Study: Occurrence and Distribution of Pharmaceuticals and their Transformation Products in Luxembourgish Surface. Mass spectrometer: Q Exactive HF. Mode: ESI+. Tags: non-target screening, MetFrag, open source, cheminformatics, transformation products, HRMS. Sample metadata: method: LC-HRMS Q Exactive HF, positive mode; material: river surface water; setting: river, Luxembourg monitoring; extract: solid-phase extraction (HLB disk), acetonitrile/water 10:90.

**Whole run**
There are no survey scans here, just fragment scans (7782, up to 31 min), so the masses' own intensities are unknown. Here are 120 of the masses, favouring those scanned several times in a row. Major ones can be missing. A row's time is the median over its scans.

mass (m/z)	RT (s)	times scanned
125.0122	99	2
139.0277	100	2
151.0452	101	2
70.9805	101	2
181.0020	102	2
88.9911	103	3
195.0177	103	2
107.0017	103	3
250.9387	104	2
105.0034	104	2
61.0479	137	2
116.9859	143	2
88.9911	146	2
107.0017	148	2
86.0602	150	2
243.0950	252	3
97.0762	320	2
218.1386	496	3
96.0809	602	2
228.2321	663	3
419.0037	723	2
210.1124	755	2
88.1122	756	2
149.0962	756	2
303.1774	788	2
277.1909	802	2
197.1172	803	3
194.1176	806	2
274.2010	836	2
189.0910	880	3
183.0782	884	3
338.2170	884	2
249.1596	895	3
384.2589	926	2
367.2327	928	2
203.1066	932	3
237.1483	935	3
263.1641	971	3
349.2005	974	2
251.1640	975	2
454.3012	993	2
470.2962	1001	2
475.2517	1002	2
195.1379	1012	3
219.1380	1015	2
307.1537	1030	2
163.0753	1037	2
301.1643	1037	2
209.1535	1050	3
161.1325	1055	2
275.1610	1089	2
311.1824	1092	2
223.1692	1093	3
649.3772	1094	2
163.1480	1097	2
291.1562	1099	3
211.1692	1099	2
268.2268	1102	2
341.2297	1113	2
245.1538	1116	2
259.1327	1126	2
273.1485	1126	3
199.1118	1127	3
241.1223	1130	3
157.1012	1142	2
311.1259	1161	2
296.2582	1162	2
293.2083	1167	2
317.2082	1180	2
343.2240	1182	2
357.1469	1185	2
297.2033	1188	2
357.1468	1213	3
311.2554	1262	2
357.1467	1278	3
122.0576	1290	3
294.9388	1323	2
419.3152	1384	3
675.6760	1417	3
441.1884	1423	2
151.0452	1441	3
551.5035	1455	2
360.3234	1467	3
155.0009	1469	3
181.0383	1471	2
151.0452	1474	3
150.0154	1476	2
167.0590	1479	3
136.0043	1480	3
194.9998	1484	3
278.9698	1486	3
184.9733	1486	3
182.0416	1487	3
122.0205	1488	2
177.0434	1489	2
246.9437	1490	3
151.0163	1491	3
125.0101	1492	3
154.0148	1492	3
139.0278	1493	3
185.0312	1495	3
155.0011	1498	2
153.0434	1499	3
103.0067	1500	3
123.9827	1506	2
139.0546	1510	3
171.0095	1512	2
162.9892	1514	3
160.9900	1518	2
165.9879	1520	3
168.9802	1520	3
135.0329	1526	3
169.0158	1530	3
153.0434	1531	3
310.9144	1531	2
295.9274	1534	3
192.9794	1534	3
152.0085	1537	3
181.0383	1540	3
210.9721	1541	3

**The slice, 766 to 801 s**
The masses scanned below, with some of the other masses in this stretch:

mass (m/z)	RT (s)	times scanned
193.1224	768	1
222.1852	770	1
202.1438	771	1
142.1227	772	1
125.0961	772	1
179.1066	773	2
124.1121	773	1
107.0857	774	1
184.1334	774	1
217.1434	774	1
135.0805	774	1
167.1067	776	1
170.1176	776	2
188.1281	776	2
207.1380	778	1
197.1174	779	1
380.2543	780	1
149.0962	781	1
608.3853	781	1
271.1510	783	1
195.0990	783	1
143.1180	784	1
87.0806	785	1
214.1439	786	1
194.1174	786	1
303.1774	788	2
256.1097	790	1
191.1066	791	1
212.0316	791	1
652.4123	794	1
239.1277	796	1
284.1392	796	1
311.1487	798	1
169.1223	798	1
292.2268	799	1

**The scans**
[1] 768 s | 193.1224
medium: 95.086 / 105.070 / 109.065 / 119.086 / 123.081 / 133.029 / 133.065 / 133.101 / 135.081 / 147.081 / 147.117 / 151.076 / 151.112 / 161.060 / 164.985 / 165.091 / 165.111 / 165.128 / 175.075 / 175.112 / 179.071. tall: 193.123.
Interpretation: The ion is C12H17O2+.
Peak formulas, by exact mass:
- 95.086 C7H11+ (C5H6O2 lost)
- 105.070 C8H9+ (C4H8O2 lost)
- 109.065 C7H9O+ (C5H8O lost)
- 119.086 C9H11+ (C3H6O2 lost)
- 123.081 C8H11O+ (C4H6O lost)
- 133.065 C9H9O+ (C3H8O lost)
- 133.101 C10H13+ (C2H4O2 lost)
- 135.081 C9H11O+ (C3H6O lost)
- 147.081 C10H11O+ (C2H6O lost)
- 147.117 C11H15+ (CH2O2 lost)
- 151.076 C9H11O2+ (C3H6 lost)
- 151.112 C10H15O+ (C2H2O lost)
- 165.091 C10H13O2+ (C2H4 lost)
- 165.128 C11H17O+ (CO lost)
- 175.112 C12H15O+ (H2O lost)
- 193.123 C12H17O2+ (precursor)

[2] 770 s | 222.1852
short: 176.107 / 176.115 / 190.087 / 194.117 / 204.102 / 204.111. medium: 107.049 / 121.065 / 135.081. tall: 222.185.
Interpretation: The ion is C14H24NO+.
Peak formulas, by exact mass:
- 107.049 C7H7O+
- 121.065 C8H9O+
- 135.081 C9H11O+ (C5H13N lost)
- 222.185 C14H24NO+ (precursor)

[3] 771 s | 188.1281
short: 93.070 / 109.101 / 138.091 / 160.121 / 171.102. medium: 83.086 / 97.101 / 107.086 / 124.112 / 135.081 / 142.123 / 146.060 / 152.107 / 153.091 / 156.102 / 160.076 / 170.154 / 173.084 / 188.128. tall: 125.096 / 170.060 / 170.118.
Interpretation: Ion C9H18NO3+, likely [M+H]+ of C9H17NO3; structure open.
Peak formulas, by exact mass:
- 83.086 C6H11+
- 93.070 C7H9+
- 97.101 C7H13+ (C2H5NO3 lost)
- 107.086 C8H11+
- 109.101 C8H13+ (CH5NO3 lost)
- 124.112 C8H14N+ (CH2O2 + H2O lost)
- 125.096 C8H13O+ (CH5NO2 lost)
- 135.081 C9H11O+ (2 H2O + NH3 lost)
- 138.091 C8H12NO+
- 142.123 C8H16NO+ (CH2O2 lost)
- 152.107 C9H14NO+ (2 H2O lost)
- 153.091 C9H13O2+ (H2O + NH3 lost)
- 156.102 C8H14NO2+ (CH4O lost)
- 170.118 C9H16NO2+ (H2O lost)
- 171.102 C9H15O3+ (NH3 lost)
- 188.128 C9H18NO3+ (precursor)
Possible structures for C9H17NO3 [M+H]+ (probability):
- 9-amino-9-oxononanoic acid, NC(=O)CCCCCCCC(=O)O (0.52)
- 8-amino-7-oxononanoic acid, CC(N)C(=O)CCCCCC(=O)O (0.07)
- 8-amino-2-methyl-8-oxooctanoic acid, CC(CCCCCC(N)=O)C(=O)O (0.05)
- none of these (0.36)

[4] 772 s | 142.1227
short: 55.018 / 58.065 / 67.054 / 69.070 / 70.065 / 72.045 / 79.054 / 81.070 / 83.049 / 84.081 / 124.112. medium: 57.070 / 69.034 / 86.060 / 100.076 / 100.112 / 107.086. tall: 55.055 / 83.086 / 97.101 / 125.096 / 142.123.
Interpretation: The ion is C8H16NO+.
Peak formulas, by exact mass:
- 55.018 C3H3O+ (C5H13N lost)
- 55.055 C4H7+ (C4H9NO lost)
- 57.070 C4H9+ (C4H7NO lost)
- 58.065 C3H8N+ (C5H8O lost)
- 69.034 C4H5O+ (C4H11N lost)
- 69.070 C5H9+ (C3H7NO lost)
- 81.070 C6H9+ (C2H7NO lost)
- 83.086 C6H11+ (C2H5NO lost)
- 86.060 C4H8NO+ (C4H8 lost)
- 97.101 C7H13+ (CH3NO lost)
- 100.076 C5H10NO+ (C3H6 lost)
- 100.112 C6H14N+ (C2H2O lost)
- 107.086 C8H11+ (H2O + NH3 lost)
- 124.112 C8H14N+ (H2O lost)
- 125.096 C8H13O+ (NH3 lost)
- 142.123 C8H16NO+ (precursor)

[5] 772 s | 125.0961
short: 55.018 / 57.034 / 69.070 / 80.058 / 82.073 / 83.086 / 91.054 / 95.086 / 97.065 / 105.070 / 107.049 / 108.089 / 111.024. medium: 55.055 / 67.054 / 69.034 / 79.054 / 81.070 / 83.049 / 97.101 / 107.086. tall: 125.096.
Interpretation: The ion is C8H13O+.
Peak formulas, by exact mass:
- 55.018 C3H3O+ (C5H10 lost)
- 55.055 C4H7+ (C4H6O lost)
- 57.034 C3H5O+ (C5H8 lost)
- 67.054 C5H7+ (C3H6O lost)
- 69.034 C4H5O+ (C4H8 lost)
- 69.070 C5H9+ (C3H4O lost)
- 79.054 C6H7+ (C2H6O lost)
- 81.070 C6H9+ (C2H4O lost)
- 83.049 C5H7O+ (C3H6 lost)
- 83.086 C6H11+ (C2H2O lost)
- 91.054 C7H7+
- 95.086 C7H11+ (CH2O lost)
- 97.065 C6H9O+ (C2H4 lost)
- 97.101 C7H13+ (CO lost)
- 107.086 C8H11+ (H2O lost)
- 125.096 C8H13O+ (precursor)

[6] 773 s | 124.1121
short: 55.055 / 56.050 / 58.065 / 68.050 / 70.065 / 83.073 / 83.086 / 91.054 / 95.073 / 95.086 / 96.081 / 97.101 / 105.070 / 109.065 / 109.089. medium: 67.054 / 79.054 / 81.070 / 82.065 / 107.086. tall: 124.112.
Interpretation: The ion is C8H14N+. Possibly formed in the source.
Peak formulas, by exact mass:
- 55.055 C4H7+ (C4H7N lost)
- 56.050 C3H6N+ (C5H8 lost)
- 58.065 C3H8N+ (C5H6 lost)
- 67.054 C5H7+ (C3H7N lost)
- 79.054 C6H7+ (C2H7N lost)
- 81.070 C6H9+ (C2H5N lost)
- 82.065 C5H8N+ (C3H6 lost)
- 83.086 C6H11+ (C2H3N lost)
- 96.081 C6H10N+ (C2H4 lost)
- 97.101 C7H13+ (HCN lost)
- 107.086 C8H11+ (NH3 lost)
- 124.112 C8H14N+ (precursor)

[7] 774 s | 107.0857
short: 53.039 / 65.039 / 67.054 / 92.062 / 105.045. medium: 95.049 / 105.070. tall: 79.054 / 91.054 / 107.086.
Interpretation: The ion is C8H11+.
Peak formulas, by exact mass:
- 79.054 C6H7+ (C2H4 lost)
- 91.054 C7H7+ (CH4 lost)
- 107.086 C8H11+ (precursor)

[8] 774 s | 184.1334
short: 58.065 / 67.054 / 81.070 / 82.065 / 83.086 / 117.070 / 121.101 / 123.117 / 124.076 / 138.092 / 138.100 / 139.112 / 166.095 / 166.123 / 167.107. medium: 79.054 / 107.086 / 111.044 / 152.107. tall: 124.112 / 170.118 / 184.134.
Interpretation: Ion C10H18NO2+, likely [M+H]+ of C10H17NO2; structure open.
Peak formulas, by exact mass:
- 58.065 C3H8N+
- 79.054 C6H7+
- 81.070 C6H9+
- 82.065 C5H8N+
- 107.086 C8H11+ (C2H7NO2 lost)
- 111.044 C6H7O2+ (C4H11N lost)
- 123.117 C9H15+ (CH3NO2 lost)
- 124.112 C8H14N+ (C2H4O2 lost)
- 139.112 C9H15O+ (CH3NO lost)
- 152.107 C9H14NO+ (CH4O lost)
- 166.123 C10H16NO+ (H2O lost)
- 170.118 C9H16NO2+ (CH2 lost)
- 184.134 C10H18NO2+ (precursor)
Possible structures for C10H17NO2 [M+H]+ (probability):
- methyl 8-cyanooctanoate, COC(=O)CCCCCCCC#N (0.34)
- none of these (0.66)

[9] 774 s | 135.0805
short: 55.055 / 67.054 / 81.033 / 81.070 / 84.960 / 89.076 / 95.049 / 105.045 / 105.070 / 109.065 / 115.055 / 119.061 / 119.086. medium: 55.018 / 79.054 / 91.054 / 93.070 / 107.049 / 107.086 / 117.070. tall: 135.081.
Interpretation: The ion is C9H11O+.
Peak formulas, by exact mass:
- 55.018 C3H3O+ (C6H8 lost)
- 67.054 C5H7+ (C4H4O lost)
- 79.054 C6H7+ (C3H4O lost)
- 91.054 C7H7+ (C2H4O lost)
- 93.070 C7H9+ (C2H2O lost)
- 95.049 C6H7O+ (C3H4 lost)
- 105.070 C8H9+ (CH2O lost)
- 107.049 C7H7O+ (C2H4 lost)
- 107.086 C8H11+ (CO lost)
- 109.065 C7H9O+ (C2H2 lost)
- 117.070 C9H9+ (H2O lost)
- 135.081 C9H11O+ (precursor)

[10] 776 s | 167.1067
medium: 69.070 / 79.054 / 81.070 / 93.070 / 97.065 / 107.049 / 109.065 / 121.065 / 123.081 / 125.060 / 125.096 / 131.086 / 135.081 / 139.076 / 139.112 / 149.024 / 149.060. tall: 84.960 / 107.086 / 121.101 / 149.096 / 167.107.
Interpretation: The ion is C10H15O2+.
Peak formulas, by exact mass:
- 69.070 C5H9+ (C5H6O2 lost)
- 79.054 C6H7+ (C4H8O2 lost)
- 81.070 C6H9+ (C4H6O2 lost)
- 93.070 C7H9+ (C3H6O2 lost)
- 97.065 C6H9O+ (C4H6O lost)
- 107.049 C7H7O+ (C3H8O lost)
- 107.086 C8H11+ (C2H4O2 lost)
- 109.065 C7H9O+ (C3H6O lost)
- 121.065 C8H9O+ (C2H6O lost)
- 121.101 C9H13+ (CH2O2 lost)
- 123.081 C8H11O+ (C2H4O lost)
- 125.060 C7H9O2+ (C3H6 lost)
- 125.096 C8H13O+ (C2H2O lost)
- 131.086 C10H11+ (2 H2O lost)
- 135.081 C9H11O+ (CH4O lost)
- 139.076 C8H11O2+ (C2H4 lost)
- 139.112 C9H15O+ (CO lost)
- 149.096 C10H13O+ (H2O lost)
- 167.107 C10H15O2+ (precursor)

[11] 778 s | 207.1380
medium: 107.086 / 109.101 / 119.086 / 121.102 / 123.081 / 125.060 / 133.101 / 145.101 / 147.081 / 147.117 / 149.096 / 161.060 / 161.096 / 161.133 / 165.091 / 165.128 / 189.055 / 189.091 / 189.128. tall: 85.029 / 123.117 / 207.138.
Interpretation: The ion is C13H19O2+.
Peak formulas, by exact mass:
- 85.029 C4H5O2+
- 107.086 C8H11+
- 109.101 C8H13+ (C5H6O2 lost)
- 119.086 C9H11+ (C4H8O2 lost)
- 121.102 C9H13+ (C4H6O2 lost)
- 123.081 C8H11O+ (C5H8O lost)
- 123.117 C9H15+ (C4H4O2 lost)
- 125.060 C7H9O2+ (C6H10 lost)
- 133.101 C10H13+ (C3H6O2 lost)
- 145.101 C11H13+ (C2H6O2 lost)
- 147.081 C10H11O+ (C3H8O lost)
- 147.117 C11H15+ (C2H4O2 lost)
- 149.096 C10H13O+ (C3H6O lost)
- 161.096 C11H13O+ (C2H6O lost)
- 161.133 C12H17+ (CH2O2 lost)
- 165.091 C10H13O2+ (C3H6 lost)
- 165.128 C11H17O+ (C2H2O lost)
- 189.128 C13H17O+ (H2O lost)
- 207.138 C13H19O2+ (precursor)

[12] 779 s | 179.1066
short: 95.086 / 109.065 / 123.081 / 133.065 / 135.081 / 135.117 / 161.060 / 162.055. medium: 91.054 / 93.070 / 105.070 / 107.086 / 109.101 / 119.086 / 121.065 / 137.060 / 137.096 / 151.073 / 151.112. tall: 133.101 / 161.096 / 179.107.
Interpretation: The ion is C11H15O2+.
Peak formulas, by exact mass:
- 91.054 C7H7+ (C4H8O2 lost)
- 93.070 C7H9+ (C4H6O2 lost)
- 95.086 C7H11+ (C4H4O2 lost)
- 105.070 C8H9+ (C3H6O2 lost)
- 107.086 C8H11+ (C3H4O2 lost)
- 109.065 C7H9O+ (C4H6O lost)
- 109.101 C8H13+ (C3H2O2 lost)
- 119.086 C9H11+ (C2H4O2 lost)
- 121.065 C8H9O+ (C3H6O lost)
- 123.081 C8H11O+ (C3H4O lost)
- 133.065 C9H9O+ (C2H6O lost)
- 133.101 C10H13+ (CH2O2 lost)
- 135.081 C9H11O+ (C2H4O lost)
- 135.117 C10H15+ (CO2 lost)
- 137.060 C8H9O2+ (C3H6 lost)
- 137.096 C9H13O+ (C2H2O lost)
- 151.112 C10H15O+ (CO lost)
- 161.096 C11H13O+ (H2O lost)
- 179.107 C11H15O2+ (precursor)

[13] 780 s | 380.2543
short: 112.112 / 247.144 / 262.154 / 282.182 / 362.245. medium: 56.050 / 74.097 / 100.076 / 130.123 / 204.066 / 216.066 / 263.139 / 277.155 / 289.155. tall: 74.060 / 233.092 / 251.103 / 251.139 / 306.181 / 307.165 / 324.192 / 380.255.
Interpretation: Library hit: Celiprolol; C20H33N3O4; [M+H]+; CCN(CC)C(=O)Nc1ccc(OCC(O)CNC(C)(C)C)c(C(C)=O)c1.
Peak formulas, by exact mass:
- 56.050 C3H6N+
- 74.060 C3H8NO+
- 74.097 C4H12N+
- 100.076 C5H10NO+ (piece *C(=O)N(CC)CC)
- 112.112 C7H14N+
- 130.123 C7H16NO+ (piece *CC(O)CNC(C)(C)C)
- 204.066 C11H10NO3+
- 247.144 C14H19N2O2+
- 251.103 C12H15N2O4+
- 251.139 C13H19N2O3+ (piece *Oc1ccc(NC(=O)N(CC)CC)cc1C(C)=O)
- 262.154 C14H20N3O2+
- 263.139 C14H19N2O3+ (piece *COc1ccc(NC(=O)N(CC)CC)cc1C(C)=O)
- 277.155 C15H21N2O3+
- 282.182 C14H24N3O3+ (C6H10O lost)
- 306.181 C16H24N3O3+ (C4H10O lost)
- 307.165 C16H23N2O4+ (C4H11N lost)
- 324.192 C16H26N3O4+ (piece *NCC(O)COc1ccc(NC(=O)N(CC)CC)cc1C(C)=O)
- 362.245 C20H32N3O3+ (H2O lost)
- 380.255 C20H34N3O4+ (precursor)

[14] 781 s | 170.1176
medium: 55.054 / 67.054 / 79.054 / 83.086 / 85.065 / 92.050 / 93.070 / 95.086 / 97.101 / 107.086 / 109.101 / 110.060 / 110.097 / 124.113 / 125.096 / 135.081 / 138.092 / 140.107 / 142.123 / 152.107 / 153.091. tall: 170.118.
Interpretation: Appears at about the same time as scan 3, and together they fit one molecule, C9H17NO3, as [M+H]+ there and [M+H-H2O]+ here. The ion is then C9H16NO2+.
Peak formulas, by exact mass:
- 55.054 C4H7+
- 67.054 C5H7+
- 79.054 C6H7+ (C3H9NO2 lost)
- 83.086 C6H11+ (C3H5NO2 lost)
- 85.065 C5H9O+ (C4H7NO lost)
- 92.050 C6H6N+
- 93.070 C7H9+ (C2H7NO2 lost)
- 95.086 C7H11+ (C2H5NO2 lost)
- 97.101 C7H13+ (C2H3NO2 lost)
- 107.086 C8H11+ (CH5NO2 lost)
- 109.101 C8H13+ (CH3NO2 lost)
- 110.060 C6H8NO+ (C3H8O lost)
- 110.097 C7H12N+ (C2H4O2 lost)
- 124.113 C8H14N+ (CH2O2 lost)
- 125.096 C8H13O+ (CH3NO lost)
- 135.081 C9H11O+ (H2O + NH3 lost)
- 138.092 C8H12NO+ (CH4O lost)
- 140.107 C8H14NO+ (CH2O lost)
- 142.123 C8H16NO+ (CO lost)
- 152.107 C9H14NO+ (H2O lost)
- 153.091 C9H13O2+ (NH3 lost)
- 170.118 C9H16NO2+ (precursor)

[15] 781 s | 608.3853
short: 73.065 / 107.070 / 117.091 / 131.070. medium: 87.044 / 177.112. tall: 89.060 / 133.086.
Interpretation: C26H54O14, [M+NH4]+: HO-PEG13-OH or an isomer (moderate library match). OCCOCCOCCOCCOCCOCCOCCOCCOCCOCCOCCOCCOCCO.
Peak formulas, by exact mass:
- 73.065 C4H9O+
- 87.044 C4H7O2+
- 89.060 C4H9O2+
- 117.091 C6H13O2+
- 133.086 C6H13O3+
- 177.112 C8H17O4+

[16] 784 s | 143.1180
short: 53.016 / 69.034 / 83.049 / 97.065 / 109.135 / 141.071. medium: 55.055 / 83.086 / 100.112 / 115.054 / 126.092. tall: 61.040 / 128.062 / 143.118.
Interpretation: Ion C7H15N2O+, likely [M+H]+ of C7H14N2O; structure open.
Peak formulas, by exact mass:
- 55.055 C4H7+ (C3H8N2O lost)
- 83.049 C5H7O+ (C2H8N2 lost)
- 83.086 C6H11+ (CH4N2O lost)
- 97.065 C6H9O+ (CH6N2 lost)
- 100.112 C6H14N+ (HNCO lost)
- 126.092 C7H12NO+ (NH3 lost)
- 143.118 C7H15N2O+ (precursor)

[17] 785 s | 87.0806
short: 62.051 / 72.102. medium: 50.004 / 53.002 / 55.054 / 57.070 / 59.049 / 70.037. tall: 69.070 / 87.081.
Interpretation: Ion C5H11O+, likely [M+H]+ of C5H10O; structure open.
Peak formulas, by exact mass:
- 55.054 C4H7+ (CH4O lost)
- 57.070 C4H9+ (CH2O lost)
- 59.049 C3H7O+ (C2H4 lost)
- 69.070 C5H9+ (H2O lost)
- 87.081 C5H11O+ (precursor)
Possible structures for C5H10O [M+H]+ (probability):
- Pentanal, CCCCC=O (0.37)
- Isovaleraldehyde, CC(C)CC=O (0.07)
- 2-methylbutanal, CCC(C)C=O (0.06)
- 2-methyl-3-buten-2-ol, C=CC(C)(C)O (0.05)
- none of these (0.45)

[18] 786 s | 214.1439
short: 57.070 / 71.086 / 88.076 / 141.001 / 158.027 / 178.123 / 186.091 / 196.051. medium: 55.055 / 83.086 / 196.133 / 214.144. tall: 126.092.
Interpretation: The ion is C11H20NO3+.
Peak formulas, by exact mass:
- 55.055 C4H7+
- 83.086 C6H11+
- 126.092 C7H12NO+ (C4H8O2 lost)
- 196.133 C11H18NO2+ (H2O lost)
- 214.144 C11H20NO3+ (precursor)

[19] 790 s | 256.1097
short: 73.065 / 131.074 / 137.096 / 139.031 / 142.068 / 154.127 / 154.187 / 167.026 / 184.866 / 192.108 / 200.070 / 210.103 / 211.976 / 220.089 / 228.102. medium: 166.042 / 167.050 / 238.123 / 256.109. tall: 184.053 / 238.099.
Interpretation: Level 3: C13H18ClNO2 | [M+H]+ | Radafaxine or isomer | CC1NC(C)(C)COC1(O)c1cccc(Cl)c1 Ambiguous: hydroxybupropion (CC(NC(C)(C)CO)C(=O)c1cccc(Cl)c1) fits too.
Peak formulas, by exact mass:
- 139.031 C8H8Cl+
- 166.042 C9H9ClN+ (C4H10O2 lost)
- 167.026 C9H8ClO+ (C4H11NO lost)
- 184.053 C9H11ClNO+ (C4H8O lost)
- 220.089 C13H15ClN+ (2 H2O lost)
- 238.099 C13H17ClNO+ (H2O lost)
- 256.109 C13H19ClNO2+ (precursor)

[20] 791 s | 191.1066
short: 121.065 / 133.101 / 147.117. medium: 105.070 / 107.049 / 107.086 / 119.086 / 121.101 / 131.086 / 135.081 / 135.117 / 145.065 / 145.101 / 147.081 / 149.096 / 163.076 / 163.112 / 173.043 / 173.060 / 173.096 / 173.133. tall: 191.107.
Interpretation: The ion is C12H15O2+.
Peak formulas, by exact mass:
- 105.070 C8H9+ (C4H6O2 lost)
- 107.049 C7H7O+ (C5H8O lost)
- 107.086 C8H11+ (C4H4O2 lost)
- 119.086 C9H11+ (C3H4O2 lost)
- 121.065 C8H9O+ (C4H6O lost)
- 121.101 C9H13+ (C3H2O2 lost)
- 131.086 C10H11+ (C2H4O2 lost)
- 133.101 C10H13+ (C2H2O2 lost)
- 135.081 C9H11O+ (C3H4O lost)
- 135.117 C10H15+ (C2O2 lost)
- 145.065 C10H9O+ (C2H6O lost)
- 145.101 C11H13+ (CH2O2 lost)
- 147.081 C10H11O+ (C2H4O lost)
- 147.117 C11H15+ (CO2 lost)
- 149.096 C10H13O+ (C2H2O lost)
- 163.076 C10H11O2+ (C2H4 lost)
- 163.112 C11H15O+ (CO lost)
- 173.096 C12H13O+ (H2O lost)
- 191.107 C12H15O2+ (precursor)
Possible structures (probability):
- CCC=Cc1oc(O)c2c1CCC=C2 as [M+H]+ (0.09)
- O=C1CC2CCC(=O)C2CC=CCCO1 as [M+H-H2O]+ (0.05)
- O=C(O)CCCCCCC1=CC=CC1=O as [M+H-H2O]+ (in silico) (0.04)
- none of these (0.82)

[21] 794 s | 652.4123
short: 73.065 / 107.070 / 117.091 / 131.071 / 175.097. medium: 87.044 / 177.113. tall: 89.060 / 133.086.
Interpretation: [M+NH4]+ of C28H58O15. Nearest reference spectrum HO-PEG14-OH, OCCOCCOCCOCCOCCOCCOCCOCCOCCOCCOCCOCCOCCOCCO; the fit is partial, so an isomer is as likely.
Peak formulas, by exact mass:
- 73.065 C4H9O+
- 87.044 C4H7O2+
- 89.060 C4H9O2+
- 117.091 C6H13O2+
- 131.071 C6H11O3+
- 133.086 C6H13O3+
- 175.097 C8H15O4+
- 177.113 C8H17O4+

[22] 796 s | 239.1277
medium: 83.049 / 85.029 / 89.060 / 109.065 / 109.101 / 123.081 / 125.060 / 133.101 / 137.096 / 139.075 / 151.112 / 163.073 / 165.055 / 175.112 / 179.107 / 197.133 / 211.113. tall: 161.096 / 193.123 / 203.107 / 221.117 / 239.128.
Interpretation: Ion C13H19O4+, likely [M+H]+ of C13H18O4; structure open.
Peak formulas, by exact mass:
- 83.049 C5H7O+
- 85.029 C4H5O2+
- 89.060 C4H9O2+
- 109.065 C7H9O+
- 109.101 C8H13+
- 123.081 C8H11O+
- 125.060 C7H9O2+
- 133.101 C10H13+
- 137.096 C9H13O+
- 139.075 C8H11O2+
- 151.112 C10H15O+ (C3H4O3 lost)
- 161.096 C11H13O+ (C2H6O3 lost)
- 165.055 C9H9O3+ (C4H10O lost)
- 175.112 C12H15O+ (CH2O2 + H2O lost)
- 179.107 C11H15O2+ (C2H4O2 lost)
- 193.123 C12H17O2+ (CH2O2 lost)
- 203.107 C13H15O2+ (2 H2O lost)
- 221.117 C13H17O3+ (H2O lost)
- 239.128 C13H19O4+ (precursor)

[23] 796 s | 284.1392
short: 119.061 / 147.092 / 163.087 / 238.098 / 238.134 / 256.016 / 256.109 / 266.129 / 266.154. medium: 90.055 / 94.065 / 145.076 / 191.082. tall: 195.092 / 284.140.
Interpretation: Ion C16H18N3O2+, likely [M+H]+ of C16H17N3O2; structure open.
Peak formulas, by exact mass:
- 90.055 C3H8NO2+
- 94.065 C6H8N+
- 119.061 C7H7N2+
- 145.076 C9H9N2+
- 191.082 C10H11N2O2+ (C6H7N lost)
- 195.092 C13H11N2+ (C3H7NO2 lost)
- 238.134 C15H16N3+ (CH2O2 lost)
- 284.140 C16H18N3O2+ (precursor)
Possible structures for C16H17N3O2 [M+H]+ (probability):
- CC(N=C(Nc1ccccc1)Nc1ccccc1)C(=O)O (in silico) (0.20)
- none of these (0.80)

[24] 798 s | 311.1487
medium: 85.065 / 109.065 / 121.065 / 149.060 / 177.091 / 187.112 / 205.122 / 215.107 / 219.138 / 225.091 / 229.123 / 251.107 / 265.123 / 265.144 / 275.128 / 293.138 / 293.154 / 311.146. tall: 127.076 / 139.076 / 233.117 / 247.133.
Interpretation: Ion C16H23O6+, likely [M+H]+ of C16H22O6; structure open.
Peak formulas, by exact mass:
- 85.065 C5H9O+
- 109.065 C7H9O+
- 121.065 C8H9O+
- 127.076 C7H11O2+
- 139.076 C8H11O2+
- 149.060 C9H9O2+
- 177.091 C11H13O2+
- 187.112 C13H15O+
- 205.122 C13H17O2+
- 215.107 C14H15O2+
- 219.138 C14H19O2+ (C2H4O4 lost)
- 225.091 C15H13O2+
- 229.123 C15H17O2+
- 233.117 C14H17O3+ (C2H6O3 lost)
- 247.133 C15H19O3+ (CH2O2 + H2O lost)
- 265.144 C15H21O4+ (CH2O2 lost)
- 275.128 C16H19O4+ (2 H2O lost)
- 293.138 C16H21O5+ (H2O lost)
- 311.146 C16H23O6+ (precursor)

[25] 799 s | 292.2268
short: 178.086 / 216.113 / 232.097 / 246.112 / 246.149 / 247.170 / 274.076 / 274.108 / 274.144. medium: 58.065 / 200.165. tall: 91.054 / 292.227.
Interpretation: Ion C18H30NO2+, likely [M]+ of C18H30NO2; structure open. Likely class: Benzene and substituted derivatives.
Peak formulas, by exact mass:
- 58.065 C3H8N+
- 91.054 C7H7+
- 200.165 C11H22NO2+ (C7H8 lost)
- 292.227 C18H30NO2+ (precursor)
Possible structures for C18H30NO2 [M]+ (probability):
- C[N+](C)(CCCCCCCCC(=O)O)Cc1ccccc1 (in silico) (0.13)
- none of these (0.87)

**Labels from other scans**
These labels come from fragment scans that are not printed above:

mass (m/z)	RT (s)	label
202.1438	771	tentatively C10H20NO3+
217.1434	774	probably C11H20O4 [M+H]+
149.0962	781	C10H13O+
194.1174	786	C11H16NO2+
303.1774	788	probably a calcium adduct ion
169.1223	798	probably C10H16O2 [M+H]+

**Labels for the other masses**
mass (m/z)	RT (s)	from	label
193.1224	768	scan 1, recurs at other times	C12H17O2+ (perhaps background, or a peak's tail)
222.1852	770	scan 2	C14H24NO+
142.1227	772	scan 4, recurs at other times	C8H16NO+ (perhaps background, or a peak's tail)
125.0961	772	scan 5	C8H13O+
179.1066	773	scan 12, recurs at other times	C11H15O2+ (perhaps background, or a peak's tail)
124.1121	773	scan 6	C8H14N+
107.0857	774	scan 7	C8H11+
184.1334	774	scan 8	probably C10H17NO2 [M+H]+
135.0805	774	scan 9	C9H11O+
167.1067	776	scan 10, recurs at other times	C10H15O2+ (perhaps background, or a peak's tail)
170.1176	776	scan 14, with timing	probably [M+H-H2O]+ of the molecule that gives 188.1281 (C9H17NO3)
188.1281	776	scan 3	probably C9H17NO3 [M+H]+
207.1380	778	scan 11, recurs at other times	C13H19O2+ (perhaps background, or a peak's tail)
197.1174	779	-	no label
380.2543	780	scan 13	putatively Celiprolol, C20H33N3O4 [M+H]+
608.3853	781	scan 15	tentatively HO-PEG13-OH or an isomer, C26H54O14 [M+NH4]+, usually a lab contaminant
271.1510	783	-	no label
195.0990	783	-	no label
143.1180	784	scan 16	probably C7H14N2O [M+H]+
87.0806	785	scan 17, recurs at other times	probably C5H10O [M+H]+ (perhaps background, or a peak's tail)
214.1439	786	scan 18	C11H20NO3+
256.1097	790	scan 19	tentatively Radafaxine or an isomer, C13H18ClNO2 [M+H]+
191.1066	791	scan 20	C12H15O2+
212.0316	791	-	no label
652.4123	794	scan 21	tentatively HO-PEG14-OH or an isomer, C28H58O15 [M+NH4]+, usually a lab contaminant
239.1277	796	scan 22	probably C13H18O4 [M+H]+
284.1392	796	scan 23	probably C16H17N3O2 [M+H]+
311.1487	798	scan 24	probably C16H22O6 [M+H]+
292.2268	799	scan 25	probably C18H30NO2 [M]+

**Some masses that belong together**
- At 776 s, 2 masses probably come from one molecule, C9H17NO3: 188.1281 [M+H]+ and 170.1176 [M+H-H2O]+.